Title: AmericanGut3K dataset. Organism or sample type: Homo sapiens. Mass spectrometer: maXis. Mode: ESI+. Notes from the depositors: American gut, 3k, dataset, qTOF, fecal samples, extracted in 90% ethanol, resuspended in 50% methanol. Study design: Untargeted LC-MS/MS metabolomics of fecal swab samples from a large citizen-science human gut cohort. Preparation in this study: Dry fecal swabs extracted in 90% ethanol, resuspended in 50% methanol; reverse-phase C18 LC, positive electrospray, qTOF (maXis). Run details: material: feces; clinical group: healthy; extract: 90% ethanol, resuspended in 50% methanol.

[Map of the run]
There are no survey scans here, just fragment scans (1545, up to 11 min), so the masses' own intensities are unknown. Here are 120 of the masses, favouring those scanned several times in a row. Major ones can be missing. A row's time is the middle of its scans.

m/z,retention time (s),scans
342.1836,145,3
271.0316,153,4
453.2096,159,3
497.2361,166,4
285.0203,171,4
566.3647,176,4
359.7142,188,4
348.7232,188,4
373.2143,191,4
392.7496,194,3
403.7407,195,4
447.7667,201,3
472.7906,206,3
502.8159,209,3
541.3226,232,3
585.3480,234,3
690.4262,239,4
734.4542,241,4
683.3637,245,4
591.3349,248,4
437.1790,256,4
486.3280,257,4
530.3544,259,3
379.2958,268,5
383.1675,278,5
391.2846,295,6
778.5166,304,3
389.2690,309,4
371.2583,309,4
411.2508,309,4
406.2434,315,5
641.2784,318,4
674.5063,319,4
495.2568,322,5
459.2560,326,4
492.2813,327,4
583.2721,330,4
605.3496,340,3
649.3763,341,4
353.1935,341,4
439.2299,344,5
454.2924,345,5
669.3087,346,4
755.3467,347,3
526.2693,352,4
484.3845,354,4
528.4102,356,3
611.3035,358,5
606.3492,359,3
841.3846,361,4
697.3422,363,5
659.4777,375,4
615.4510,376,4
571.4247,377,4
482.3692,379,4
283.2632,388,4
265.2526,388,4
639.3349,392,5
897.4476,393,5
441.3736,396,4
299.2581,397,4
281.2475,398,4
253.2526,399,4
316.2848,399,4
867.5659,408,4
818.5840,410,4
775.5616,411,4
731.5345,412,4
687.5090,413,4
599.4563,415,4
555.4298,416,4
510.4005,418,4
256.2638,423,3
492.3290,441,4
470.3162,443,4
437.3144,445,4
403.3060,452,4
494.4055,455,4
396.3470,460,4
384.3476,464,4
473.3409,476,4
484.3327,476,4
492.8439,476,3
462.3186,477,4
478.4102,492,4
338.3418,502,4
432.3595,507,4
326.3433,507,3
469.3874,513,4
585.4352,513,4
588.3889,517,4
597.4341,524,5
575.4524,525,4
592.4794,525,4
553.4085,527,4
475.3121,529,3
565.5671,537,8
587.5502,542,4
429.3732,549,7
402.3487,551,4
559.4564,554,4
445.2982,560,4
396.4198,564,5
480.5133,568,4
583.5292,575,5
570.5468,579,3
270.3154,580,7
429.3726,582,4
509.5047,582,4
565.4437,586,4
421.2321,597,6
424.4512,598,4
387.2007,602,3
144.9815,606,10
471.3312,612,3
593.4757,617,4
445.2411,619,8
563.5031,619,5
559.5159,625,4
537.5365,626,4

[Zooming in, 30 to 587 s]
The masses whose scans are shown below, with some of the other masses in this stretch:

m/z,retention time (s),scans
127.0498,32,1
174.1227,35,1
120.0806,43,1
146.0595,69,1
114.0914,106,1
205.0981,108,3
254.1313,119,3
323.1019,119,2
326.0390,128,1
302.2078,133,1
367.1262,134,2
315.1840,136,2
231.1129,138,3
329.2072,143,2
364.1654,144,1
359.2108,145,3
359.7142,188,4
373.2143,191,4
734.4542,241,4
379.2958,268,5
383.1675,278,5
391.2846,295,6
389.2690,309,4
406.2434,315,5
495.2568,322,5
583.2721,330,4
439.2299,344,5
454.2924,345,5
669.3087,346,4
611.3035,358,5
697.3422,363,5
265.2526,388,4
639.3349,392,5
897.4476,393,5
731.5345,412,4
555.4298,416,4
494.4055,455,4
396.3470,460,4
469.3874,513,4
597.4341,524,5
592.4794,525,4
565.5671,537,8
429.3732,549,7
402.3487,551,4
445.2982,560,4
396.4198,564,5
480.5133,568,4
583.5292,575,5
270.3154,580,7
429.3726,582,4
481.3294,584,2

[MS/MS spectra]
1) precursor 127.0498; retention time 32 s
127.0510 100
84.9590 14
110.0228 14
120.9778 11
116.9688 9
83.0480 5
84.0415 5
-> The ion is C5H7N2O2+. This scan alone may not settle the call.

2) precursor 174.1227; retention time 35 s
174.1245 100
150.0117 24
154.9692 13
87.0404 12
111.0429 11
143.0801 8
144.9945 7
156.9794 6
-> Best ion formula, uncertain: C7H16N3O2+. This scan alone may not settle the call.

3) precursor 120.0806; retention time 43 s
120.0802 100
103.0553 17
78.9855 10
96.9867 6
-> The ion is C8H10N+. This scan alone may not settle the call.

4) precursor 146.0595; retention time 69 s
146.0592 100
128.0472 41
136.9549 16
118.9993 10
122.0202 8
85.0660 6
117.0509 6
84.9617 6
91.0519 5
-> The ion is C9H8NO+. This scan alone may not settle the call.

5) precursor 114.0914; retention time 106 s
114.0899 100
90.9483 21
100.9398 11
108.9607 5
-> The ion is C6H12NO+. This scan alone may not settle the call.

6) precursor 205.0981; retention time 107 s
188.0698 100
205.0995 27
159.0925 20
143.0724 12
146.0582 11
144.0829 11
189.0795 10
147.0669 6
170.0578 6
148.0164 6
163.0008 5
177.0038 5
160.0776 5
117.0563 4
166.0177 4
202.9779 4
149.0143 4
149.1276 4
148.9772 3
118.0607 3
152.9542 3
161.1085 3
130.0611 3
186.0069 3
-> [M+H]+ of C11H12N2O2, probably Tryptophan, NC(Cc1c[nH]c2ccccc12)C(=O)O. This scan alone may not settle the call.
Candidates for C11H12N2O2 [M+H]+, with the chance of each:
- 0.79 Tryptophan, NC(Cc1c[nH]c2ccccc12)C(=O)O
- 0.21 not listed
Assigned peaks:
- 143.0724 C10H9N+•
- 188.0698 C11H10NO2+ (NH3 lost)

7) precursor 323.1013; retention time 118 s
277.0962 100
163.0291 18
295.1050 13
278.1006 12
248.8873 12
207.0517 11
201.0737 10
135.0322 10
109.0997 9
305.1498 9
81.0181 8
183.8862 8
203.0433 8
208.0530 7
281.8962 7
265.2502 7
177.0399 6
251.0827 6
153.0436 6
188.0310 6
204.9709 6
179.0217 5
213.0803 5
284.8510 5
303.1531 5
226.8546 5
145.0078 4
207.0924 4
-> Best ion formula, uncertain: C18H15N2O4+. This scan alone may not settle the call.
Assigned peaks:
- 207.0517 C10H9NO4+•
- 207.0924 C14H11N2+
- 277.0962 C17H13N2O2+ (CH2O2 lost)

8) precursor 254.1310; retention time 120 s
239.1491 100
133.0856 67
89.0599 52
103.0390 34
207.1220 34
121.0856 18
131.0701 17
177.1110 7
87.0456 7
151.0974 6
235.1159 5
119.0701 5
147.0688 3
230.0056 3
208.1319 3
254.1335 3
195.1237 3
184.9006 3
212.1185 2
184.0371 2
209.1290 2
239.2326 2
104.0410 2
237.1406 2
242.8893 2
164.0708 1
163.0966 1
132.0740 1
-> Unknown.

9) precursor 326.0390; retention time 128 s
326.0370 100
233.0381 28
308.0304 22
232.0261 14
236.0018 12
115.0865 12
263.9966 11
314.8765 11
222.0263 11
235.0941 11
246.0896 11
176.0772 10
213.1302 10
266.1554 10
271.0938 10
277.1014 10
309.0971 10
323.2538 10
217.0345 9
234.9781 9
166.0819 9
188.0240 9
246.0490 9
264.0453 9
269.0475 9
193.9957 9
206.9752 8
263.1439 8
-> Best ion formula, uncertain: C11H12N5O3S2+. This scan alone may not settle the call.

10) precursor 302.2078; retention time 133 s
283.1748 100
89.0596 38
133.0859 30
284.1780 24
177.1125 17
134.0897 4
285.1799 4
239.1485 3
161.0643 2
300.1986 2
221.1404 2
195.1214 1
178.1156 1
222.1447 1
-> Reads as magnesium adduct ion (MgC16H31O2Na+).

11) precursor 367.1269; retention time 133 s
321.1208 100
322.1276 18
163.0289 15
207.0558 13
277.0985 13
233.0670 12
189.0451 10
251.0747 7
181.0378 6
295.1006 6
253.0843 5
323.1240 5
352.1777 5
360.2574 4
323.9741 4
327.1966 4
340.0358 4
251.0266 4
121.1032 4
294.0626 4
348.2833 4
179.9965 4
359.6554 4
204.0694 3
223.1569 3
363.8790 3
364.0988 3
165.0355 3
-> Best ion formula, uncertain: C20H19N2O5+. This scan alone may not settle the call.
Assigned peaks:
- 207.0558 C13H7N2O+
- 233.0670 C12H11NO4+•
- 253.0843 C16H13O3+
- 321.1208 C19H17N2O3+ (CH2O2 lost)

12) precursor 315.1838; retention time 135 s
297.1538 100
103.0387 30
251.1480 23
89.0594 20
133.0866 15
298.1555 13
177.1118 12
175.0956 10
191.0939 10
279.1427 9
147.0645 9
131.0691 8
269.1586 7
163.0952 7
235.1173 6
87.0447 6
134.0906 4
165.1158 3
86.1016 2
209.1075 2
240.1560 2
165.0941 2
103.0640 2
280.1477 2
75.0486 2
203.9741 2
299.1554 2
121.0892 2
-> Reads as magnesium adduct ion (MgC15H31O3S+).

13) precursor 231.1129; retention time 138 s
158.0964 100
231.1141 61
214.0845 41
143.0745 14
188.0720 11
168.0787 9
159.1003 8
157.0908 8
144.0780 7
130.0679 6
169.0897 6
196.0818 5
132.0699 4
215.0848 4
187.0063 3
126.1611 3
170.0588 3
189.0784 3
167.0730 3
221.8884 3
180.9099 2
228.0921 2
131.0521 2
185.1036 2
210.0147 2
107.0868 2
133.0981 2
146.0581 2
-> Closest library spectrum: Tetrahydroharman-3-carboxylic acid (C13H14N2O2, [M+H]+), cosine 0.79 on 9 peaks; too weak to name it. Formula candidates: C13H15N2O2+ 0.95. The first would be C13H14N2O2 as [M+H]+. Assuming C13H15N2O2+: peaks explained: 214.0845 C13H12NO2+, 158.0964 C11H12N+.

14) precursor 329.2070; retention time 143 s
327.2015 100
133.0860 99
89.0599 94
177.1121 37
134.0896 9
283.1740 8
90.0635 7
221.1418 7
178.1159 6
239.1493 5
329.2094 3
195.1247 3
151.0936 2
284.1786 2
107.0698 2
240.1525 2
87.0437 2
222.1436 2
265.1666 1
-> By mass alone: 133.0860 C6H13O3+, 89.0599 C4H9O2+. Often a marker: 133.0860 (polyethylene glycol unit), 89.0599 (polyethylene glycol unit); isomers are possible.

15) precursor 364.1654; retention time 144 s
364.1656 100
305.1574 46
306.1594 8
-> The ion is C21H22N3O3+. This scan alone may not settle the call.

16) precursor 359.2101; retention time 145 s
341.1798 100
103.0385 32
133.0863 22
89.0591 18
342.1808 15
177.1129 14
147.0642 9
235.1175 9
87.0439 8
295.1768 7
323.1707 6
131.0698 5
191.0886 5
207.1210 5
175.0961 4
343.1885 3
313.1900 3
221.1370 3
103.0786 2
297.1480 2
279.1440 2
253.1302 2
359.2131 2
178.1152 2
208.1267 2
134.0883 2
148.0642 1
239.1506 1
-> Reads as magnesium adduct ion (MgC17H35O4S+).

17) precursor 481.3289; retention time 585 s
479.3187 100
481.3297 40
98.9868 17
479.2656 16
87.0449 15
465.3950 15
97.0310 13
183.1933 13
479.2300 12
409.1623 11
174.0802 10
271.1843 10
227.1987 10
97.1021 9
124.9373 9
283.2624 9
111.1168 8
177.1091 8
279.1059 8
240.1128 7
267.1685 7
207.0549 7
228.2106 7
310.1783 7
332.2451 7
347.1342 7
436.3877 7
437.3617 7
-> By mass alone: 111.1168 C8H15+, 87.0449 C4H7O2+.

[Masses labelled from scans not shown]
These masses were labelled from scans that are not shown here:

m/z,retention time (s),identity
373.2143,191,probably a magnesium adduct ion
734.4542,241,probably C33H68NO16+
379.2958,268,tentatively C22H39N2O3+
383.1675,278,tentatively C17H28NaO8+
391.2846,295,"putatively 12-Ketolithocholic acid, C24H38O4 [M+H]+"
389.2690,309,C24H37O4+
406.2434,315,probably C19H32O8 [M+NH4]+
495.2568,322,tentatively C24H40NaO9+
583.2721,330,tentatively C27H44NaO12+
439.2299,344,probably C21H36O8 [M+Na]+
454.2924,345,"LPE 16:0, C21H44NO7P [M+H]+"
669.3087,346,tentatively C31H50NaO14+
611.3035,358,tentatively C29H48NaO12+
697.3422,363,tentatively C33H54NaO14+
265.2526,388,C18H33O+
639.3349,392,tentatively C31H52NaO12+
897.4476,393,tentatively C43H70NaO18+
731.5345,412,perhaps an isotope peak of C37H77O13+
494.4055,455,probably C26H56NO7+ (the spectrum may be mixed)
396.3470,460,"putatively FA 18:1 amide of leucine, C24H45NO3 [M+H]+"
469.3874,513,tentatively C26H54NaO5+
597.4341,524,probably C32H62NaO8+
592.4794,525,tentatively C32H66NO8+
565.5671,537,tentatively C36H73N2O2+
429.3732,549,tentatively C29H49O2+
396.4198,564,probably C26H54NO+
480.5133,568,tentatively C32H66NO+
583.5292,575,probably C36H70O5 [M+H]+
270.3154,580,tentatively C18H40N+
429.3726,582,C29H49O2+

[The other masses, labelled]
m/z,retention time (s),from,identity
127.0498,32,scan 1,probably C5H7N2O2+
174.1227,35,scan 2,tentatively C7H16N3O2+
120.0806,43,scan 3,probably C8H10N+
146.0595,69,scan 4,probably C9H8NO+
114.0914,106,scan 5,probably C6H12NO+
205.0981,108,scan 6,"likely Tryptophan, C11H12N2O2 [M+H]+"
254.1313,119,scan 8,unassigned
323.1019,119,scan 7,tentatively C18H15N2O4+
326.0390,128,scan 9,tentatively C11H12N5O3S2+
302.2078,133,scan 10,probably a magnesium adduct ion
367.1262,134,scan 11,tentatively C20H19N2O5+
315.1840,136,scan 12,"probably a magnesium adduct ion, in a PEG-type series, so probably a contaminant"
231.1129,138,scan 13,unassigned
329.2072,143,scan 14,unassigned
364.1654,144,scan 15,probably C21H22N3O3+
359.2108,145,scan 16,"probably a magnesium adduct ion, in a PEG-type series, so probably a contaminant"
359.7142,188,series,"likely a PEG-type polymer or detergent, in a series 44.026 Da apart in neutral mass"
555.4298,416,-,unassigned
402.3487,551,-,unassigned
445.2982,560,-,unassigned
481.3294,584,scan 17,unassigned